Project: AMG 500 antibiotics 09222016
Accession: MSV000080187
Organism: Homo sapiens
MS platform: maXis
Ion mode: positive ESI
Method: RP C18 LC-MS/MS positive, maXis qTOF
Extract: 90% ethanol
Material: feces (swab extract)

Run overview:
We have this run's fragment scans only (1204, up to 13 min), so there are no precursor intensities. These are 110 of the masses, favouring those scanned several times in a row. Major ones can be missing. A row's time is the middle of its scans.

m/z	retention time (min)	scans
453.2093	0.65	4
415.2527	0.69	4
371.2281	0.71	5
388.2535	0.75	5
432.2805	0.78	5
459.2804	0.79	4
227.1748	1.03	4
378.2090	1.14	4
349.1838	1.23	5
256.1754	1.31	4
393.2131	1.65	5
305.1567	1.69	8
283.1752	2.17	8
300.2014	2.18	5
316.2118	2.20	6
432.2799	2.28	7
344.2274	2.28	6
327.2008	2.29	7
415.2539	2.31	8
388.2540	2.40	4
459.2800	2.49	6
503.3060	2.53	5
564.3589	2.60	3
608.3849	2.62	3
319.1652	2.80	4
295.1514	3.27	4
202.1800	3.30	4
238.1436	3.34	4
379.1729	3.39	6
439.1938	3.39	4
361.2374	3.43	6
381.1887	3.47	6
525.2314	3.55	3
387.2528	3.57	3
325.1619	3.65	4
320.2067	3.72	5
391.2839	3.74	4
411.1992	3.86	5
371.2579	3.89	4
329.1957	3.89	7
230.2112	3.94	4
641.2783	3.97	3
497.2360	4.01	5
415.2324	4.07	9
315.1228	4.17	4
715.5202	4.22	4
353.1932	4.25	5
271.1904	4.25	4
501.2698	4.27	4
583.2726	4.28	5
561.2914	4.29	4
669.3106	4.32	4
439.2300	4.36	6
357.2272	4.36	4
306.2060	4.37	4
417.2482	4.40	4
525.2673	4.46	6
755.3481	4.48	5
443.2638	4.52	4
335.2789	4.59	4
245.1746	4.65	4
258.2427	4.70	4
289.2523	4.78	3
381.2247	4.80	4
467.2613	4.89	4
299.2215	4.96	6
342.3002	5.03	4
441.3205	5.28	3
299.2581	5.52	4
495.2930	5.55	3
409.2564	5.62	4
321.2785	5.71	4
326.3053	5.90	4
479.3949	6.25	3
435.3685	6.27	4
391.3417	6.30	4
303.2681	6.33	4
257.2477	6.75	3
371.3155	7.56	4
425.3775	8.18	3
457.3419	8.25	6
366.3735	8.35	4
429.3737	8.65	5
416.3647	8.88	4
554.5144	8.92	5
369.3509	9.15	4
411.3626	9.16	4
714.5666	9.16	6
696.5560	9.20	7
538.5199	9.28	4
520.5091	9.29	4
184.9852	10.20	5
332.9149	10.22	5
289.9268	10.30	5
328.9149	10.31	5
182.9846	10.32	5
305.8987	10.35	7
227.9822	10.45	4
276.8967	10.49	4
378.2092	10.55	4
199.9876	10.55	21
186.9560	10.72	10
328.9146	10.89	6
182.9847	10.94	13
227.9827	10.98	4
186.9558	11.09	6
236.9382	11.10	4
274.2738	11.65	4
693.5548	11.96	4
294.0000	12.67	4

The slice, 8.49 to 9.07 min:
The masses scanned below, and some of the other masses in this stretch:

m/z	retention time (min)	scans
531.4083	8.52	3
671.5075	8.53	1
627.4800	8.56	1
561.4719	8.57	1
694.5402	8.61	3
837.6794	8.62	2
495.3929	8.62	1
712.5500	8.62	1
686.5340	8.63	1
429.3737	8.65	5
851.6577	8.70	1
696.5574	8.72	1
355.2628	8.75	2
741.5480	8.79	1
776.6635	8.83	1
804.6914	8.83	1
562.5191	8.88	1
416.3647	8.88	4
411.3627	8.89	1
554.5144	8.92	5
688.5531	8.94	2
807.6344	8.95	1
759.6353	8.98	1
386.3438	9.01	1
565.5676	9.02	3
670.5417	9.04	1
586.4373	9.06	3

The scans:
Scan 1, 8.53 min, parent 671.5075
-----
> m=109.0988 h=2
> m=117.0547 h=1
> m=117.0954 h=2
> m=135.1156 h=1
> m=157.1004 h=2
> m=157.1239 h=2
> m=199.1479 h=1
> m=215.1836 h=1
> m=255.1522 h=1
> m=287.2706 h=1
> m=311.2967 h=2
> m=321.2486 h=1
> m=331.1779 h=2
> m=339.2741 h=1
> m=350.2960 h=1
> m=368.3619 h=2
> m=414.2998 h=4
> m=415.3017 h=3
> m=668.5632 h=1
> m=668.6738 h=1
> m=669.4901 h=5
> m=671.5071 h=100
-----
By mass alone: 157.1004 C12H13+, 135.1156 C10H15+. No formula scored well. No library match.

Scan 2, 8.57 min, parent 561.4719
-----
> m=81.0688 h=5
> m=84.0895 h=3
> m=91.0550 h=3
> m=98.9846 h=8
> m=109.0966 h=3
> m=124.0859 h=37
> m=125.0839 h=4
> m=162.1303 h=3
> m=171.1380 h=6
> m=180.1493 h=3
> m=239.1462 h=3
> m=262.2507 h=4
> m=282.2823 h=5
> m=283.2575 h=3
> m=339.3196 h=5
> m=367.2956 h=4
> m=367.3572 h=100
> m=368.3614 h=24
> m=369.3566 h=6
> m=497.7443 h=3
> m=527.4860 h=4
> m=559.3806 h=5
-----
By mass alone: 124.0859 C6H10N3+, 81.0688 C6H9+. No formula scored well. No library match.

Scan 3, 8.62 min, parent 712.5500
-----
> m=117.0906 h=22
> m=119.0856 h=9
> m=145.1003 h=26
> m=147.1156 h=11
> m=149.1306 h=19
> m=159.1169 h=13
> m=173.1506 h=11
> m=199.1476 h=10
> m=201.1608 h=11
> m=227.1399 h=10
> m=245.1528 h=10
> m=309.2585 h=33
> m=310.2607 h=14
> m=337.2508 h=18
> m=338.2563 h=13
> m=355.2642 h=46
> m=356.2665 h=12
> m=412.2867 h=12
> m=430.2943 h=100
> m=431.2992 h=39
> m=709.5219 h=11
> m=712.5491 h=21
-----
[M+H]+ of C44H73NO6; a weak lead is CCCCCC=CCC=CCCCCCCCC(=O)OC1CCC2(C)C(CCC3C2CC(O)C2(C)C(C(C)CCC(=O)NCC(=O)O)CCC32)C1 or something close to it. Confidence 0.51. Class: Steroids and steroid derivatives. This scan alone may not settle the call.
Peak formulas, by exact mass: 117.0906 C6H13O2+; 119.0856 C9H11+; 145.1003 C11H13+; 147.1156 C11H15+; 149.1306 C11H17+; 159.1169 C12H15+; 199.1476 C15H19+; 245.1528 C16H21O2+; 337.2508 C24H33O+; 430.2943 C26H40NO4+; 712.5491 C44H74NO6+ (precursor)
Structure candidates for C44H73NO6 [M+H]+, most likely first: 33% CCCCCC=CCC=CCCCCCCCC(=O)OC1CCC2(C)C(CCC3C2CC(O)C2(C)C(C(C)CCC(=O)NCC(=O)O)CCC32)C1; 5% CCCCCC=CCC=CCCCCCCCC(=O)OC1CCC2(C)C(C1)CC(O)C1C2CCC2(C)C(C(C)CCC(=O)NCC(=O)O)CCC12 (in silico); 62% none of these

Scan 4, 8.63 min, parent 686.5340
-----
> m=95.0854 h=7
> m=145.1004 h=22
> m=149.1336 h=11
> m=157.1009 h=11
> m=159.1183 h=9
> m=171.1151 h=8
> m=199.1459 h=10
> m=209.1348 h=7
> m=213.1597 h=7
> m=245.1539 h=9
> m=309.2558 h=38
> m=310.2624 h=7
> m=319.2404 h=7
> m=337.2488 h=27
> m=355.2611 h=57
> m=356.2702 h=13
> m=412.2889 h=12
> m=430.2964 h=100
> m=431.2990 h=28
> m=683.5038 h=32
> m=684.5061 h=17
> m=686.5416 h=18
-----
By mass alone: 157.1009 C12H13+, 145.1004 C11H13+, 95.0854 C7H11+. No formula scored well. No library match.

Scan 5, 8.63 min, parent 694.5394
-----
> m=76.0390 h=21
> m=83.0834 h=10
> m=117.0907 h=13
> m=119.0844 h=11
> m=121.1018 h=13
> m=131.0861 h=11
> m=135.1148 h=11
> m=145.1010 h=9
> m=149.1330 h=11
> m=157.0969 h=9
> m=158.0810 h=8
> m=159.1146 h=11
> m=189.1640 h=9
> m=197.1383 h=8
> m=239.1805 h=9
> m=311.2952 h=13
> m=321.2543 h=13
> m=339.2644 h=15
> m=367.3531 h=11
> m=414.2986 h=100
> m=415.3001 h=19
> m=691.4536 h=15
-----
Tentative composition C44H72NO5+. Confidence 0.80.
Peak formulas, by exact mass: 117.0907 C6H13O2+; 119.0844 C9H11+; 145.1010 C11H13+; 158.0810 C7H12NO3+; 414.2986 C26H40NO3+

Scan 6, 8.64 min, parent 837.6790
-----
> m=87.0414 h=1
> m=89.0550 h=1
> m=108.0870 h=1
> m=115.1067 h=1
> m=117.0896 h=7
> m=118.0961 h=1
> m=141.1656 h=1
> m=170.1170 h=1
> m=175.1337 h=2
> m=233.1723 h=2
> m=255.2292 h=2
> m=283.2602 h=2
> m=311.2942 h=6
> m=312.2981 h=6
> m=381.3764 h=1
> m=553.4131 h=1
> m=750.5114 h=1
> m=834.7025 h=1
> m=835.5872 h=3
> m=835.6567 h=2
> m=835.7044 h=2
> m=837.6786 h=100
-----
By mass alone: 170.1170 C9H16NO2+, 118.0961 C4H12N3O+. No formula scored well. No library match.

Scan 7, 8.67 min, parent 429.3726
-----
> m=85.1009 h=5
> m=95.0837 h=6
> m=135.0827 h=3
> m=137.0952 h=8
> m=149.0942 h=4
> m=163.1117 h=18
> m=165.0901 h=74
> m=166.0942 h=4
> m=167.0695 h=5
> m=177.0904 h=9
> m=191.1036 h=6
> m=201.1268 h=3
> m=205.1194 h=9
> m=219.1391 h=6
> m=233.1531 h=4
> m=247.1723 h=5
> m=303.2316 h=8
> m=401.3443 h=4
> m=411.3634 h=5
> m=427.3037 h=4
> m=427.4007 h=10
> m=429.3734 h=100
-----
Candidate ion formulas, none certain: C29H49O2+ 0.82. If C29H49O2+: assigned ions: 233.1531 C15H21O2+, 201.1268 C14H17O+, 177.0904 C11H13O2+, 165.0901 C10H13O2+, 163.1117 C11H15O+, 137.0952 C9H13O+, 85.1009 C6H13+. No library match.

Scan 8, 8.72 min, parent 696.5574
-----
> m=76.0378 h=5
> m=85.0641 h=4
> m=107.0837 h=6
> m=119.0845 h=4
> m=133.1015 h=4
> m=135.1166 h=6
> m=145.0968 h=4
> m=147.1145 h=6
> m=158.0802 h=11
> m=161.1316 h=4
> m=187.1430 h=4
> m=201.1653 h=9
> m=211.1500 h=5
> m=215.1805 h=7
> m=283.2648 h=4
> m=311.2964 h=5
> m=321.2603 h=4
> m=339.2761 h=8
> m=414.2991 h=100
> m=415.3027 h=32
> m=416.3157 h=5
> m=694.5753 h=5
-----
Tentative composition C44H74NO5+. Confidence 0.88.
Peak formulas, by exact mass: 135.1166 C10H15+; 158.0802 C7H12NO3+; 414.2991 C26H40NO3+

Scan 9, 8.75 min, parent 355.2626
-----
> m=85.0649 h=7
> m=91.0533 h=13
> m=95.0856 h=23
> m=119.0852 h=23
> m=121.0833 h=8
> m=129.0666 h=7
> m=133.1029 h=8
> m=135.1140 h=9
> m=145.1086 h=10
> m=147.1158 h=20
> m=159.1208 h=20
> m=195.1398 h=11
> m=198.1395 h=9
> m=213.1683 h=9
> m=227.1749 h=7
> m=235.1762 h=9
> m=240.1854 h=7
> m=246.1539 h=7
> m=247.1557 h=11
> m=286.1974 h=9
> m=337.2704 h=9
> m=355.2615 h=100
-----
The ion is C24H35O2+.

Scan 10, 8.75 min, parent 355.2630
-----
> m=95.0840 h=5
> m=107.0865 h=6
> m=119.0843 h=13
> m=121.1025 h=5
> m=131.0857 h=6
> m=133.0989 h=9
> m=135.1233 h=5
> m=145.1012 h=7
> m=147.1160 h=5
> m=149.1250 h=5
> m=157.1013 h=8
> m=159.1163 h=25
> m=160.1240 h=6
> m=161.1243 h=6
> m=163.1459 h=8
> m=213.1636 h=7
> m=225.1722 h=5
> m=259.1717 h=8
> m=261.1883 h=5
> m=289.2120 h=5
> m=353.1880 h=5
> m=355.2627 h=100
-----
The ion is C24H35O2+.

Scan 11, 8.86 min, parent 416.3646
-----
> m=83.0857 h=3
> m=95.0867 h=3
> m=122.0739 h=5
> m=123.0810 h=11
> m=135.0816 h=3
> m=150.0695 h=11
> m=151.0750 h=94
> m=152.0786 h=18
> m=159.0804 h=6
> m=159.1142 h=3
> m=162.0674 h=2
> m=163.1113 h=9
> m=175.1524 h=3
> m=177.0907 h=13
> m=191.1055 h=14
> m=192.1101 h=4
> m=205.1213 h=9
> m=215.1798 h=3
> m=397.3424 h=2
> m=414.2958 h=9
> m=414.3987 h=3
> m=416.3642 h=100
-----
By mass alone: 163.1113 C11H15O+, 151.0750 C9H11O2+. Candidate ion formulas, none certain: C24H51NO2P+ 0.10. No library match.

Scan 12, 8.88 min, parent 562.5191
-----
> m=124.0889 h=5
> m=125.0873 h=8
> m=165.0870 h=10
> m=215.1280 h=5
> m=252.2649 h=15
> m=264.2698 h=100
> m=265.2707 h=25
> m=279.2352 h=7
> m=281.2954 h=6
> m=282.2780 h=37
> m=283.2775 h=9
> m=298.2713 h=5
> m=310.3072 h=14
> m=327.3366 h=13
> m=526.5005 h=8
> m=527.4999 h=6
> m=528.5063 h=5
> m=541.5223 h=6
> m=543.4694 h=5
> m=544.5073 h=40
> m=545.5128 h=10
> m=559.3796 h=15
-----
The ion is C36H68NO3+. This scan alone may not settle the call.

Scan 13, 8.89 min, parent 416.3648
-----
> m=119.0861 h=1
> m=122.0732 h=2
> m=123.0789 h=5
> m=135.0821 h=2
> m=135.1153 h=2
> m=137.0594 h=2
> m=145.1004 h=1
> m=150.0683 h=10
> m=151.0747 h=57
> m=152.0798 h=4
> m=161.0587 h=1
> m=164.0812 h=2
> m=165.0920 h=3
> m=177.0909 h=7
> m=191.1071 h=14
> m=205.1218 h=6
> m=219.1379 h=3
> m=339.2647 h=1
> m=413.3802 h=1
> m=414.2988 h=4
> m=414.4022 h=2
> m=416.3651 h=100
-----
By mass alone: 151.0747 C9H11O2+. Candidate ion formulas, none certain: C24H51NO2P+ 0.11. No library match.

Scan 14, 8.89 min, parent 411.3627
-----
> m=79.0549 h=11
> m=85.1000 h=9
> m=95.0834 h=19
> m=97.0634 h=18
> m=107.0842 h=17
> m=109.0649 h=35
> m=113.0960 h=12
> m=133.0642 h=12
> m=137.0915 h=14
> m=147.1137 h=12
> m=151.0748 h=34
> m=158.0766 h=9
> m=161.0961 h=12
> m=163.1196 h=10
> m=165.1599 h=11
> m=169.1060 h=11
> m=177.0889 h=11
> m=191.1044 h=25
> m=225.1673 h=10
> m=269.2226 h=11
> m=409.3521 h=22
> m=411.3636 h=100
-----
By mass alone: 151.0748 C9H11O2+, 113.0960 C7H13O+, 107.0842 C8H11+, 85.1000 C6H13+. No formula scored well. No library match.

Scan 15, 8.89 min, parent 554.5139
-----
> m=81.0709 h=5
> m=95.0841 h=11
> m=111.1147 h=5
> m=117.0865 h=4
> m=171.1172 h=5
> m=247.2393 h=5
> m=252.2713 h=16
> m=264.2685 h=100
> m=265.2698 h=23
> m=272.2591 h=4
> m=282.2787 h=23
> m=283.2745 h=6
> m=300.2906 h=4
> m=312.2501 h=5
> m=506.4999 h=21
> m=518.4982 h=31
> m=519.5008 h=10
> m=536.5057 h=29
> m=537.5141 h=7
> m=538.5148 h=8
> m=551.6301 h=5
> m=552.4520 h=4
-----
The ion is C34H68NO4+. This scan alone may not settle the call.

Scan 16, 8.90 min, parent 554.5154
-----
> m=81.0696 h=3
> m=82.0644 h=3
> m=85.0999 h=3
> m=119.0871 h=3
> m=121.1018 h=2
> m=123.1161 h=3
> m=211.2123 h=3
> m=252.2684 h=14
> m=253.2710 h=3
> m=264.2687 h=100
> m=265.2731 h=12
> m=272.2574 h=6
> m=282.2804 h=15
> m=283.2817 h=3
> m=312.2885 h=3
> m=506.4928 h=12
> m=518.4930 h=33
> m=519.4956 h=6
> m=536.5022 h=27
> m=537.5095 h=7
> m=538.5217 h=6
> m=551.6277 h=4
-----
The ion is C34H68NO4+. This scan alone may not settle the call.

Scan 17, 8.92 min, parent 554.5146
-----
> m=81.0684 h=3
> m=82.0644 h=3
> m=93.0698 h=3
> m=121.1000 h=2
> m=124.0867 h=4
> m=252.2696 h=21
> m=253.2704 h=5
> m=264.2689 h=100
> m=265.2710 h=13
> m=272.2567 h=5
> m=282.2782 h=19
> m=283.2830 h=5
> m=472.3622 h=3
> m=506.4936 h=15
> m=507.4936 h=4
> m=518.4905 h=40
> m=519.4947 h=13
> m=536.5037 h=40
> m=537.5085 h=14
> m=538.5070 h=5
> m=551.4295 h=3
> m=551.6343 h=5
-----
The ion is C34H68NO4+. This scan alone may not settle the call.

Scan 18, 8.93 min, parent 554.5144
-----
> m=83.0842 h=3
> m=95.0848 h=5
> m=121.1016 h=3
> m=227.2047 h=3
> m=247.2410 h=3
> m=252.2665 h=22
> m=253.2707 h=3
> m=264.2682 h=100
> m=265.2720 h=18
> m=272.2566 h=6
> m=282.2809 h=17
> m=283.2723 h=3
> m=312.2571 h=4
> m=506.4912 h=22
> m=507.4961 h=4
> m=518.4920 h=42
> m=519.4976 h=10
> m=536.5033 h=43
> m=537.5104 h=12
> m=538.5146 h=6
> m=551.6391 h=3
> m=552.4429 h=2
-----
The ion is C34H68NO4+.

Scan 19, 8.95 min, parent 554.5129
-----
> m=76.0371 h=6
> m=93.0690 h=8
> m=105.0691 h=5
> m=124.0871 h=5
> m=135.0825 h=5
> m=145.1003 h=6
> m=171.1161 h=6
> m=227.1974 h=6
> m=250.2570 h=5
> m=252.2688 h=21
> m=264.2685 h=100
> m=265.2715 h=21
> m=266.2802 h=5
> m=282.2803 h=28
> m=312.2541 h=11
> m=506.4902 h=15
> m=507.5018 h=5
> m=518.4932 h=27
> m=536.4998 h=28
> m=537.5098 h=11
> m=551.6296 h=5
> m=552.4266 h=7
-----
The ion is C34H68NO4+.

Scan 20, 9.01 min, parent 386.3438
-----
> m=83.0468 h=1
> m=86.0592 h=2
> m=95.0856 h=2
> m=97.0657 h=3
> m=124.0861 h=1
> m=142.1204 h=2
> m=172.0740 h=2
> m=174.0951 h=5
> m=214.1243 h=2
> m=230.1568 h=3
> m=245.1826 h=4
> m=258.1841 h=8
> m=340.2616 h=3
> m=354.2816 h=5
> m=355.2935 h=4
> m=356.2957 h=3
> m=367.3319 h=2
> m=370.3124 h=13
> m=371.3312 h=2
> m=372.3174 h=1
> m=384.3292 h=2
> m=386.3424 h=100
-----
By mass alone: 124.0861 C6H10N3+, 95.0856 C7H11+, 86.0592 C4H8NO+. No formula scored well. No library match.

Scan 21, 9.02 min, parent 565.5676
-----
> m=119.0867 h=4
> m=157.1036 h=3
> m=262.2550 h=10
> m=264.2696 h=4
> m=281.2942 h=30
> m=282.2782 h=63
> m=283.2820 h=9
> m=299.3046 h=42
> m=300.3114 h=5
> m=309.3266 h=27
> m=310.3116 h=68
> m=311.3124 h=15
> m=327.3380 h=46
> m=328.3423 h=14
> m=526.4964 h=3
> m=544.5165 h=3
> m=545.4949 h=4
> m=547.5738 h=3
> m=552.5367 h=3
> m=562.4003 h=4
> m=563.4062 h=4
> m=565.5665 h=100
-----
Tentative composition C36H73N2O2+. This scan alone may not settle the call.

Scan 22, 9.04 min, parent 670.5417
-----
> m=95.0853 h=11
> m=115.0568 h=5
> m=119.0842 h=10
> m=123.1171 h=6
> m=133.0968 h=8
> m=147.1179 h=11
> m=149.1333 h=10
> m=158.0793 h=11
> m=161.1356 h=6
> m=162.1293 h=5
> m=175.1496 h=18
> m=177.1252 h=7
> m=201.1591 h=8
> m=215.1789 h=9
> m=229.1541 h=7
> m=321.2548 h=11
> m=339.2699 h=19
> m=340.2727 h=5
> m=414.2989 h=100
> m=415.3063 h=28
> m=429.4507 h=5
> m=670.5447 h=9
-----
By mass alone: 133.0968 C5H13N2O2+, 119.0842 C9H11+, 95.0853 C7H11+. No formula scored well. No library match.

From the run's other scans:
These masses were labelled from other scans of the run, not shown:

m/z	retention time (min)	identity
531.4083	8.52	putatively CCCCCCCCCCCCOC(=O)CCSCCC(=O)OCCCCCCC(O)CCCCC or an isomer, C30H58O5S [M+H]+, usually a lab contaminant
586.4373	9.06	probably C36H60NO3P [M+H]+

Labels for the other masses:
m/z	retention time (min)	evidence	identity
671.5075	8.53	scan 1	no label
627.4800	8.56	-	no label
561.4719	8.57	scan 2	no label
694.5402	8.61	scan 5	tentatively C44H72NO5+
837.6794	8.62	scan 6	no label
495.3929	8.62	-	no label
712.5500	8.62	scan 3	tentatively CCCCCC=CCC=CCCCCCCCC(=O)OC1CCC2(C)C(CCC3C2CC(O)C2(C)C(C(C)CCC(=O)NCC(=O)O)CCC32)C1 or an isomer, C44H73NO6 [M+H]+
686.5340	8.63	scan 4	no label
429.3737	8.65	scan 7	no label
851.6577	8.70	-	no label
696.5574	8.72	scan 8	tentatively C44H74NO5+
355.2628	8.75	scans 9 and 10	probably C24H35O2+
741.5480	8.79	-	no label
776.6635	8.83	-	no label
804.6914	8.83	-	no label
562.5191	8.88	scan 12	probably C36H68NO3+
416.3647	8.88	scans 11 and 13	no label
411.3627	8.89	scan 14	no label
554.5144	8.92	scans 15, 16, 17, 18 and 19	probably C34H68NO4+
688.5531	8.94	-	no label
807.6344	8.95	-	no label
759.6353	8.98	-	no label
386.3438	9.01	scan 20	no label
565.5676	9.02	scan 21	tentatively C36H73N2O2+
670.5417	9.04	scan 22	no label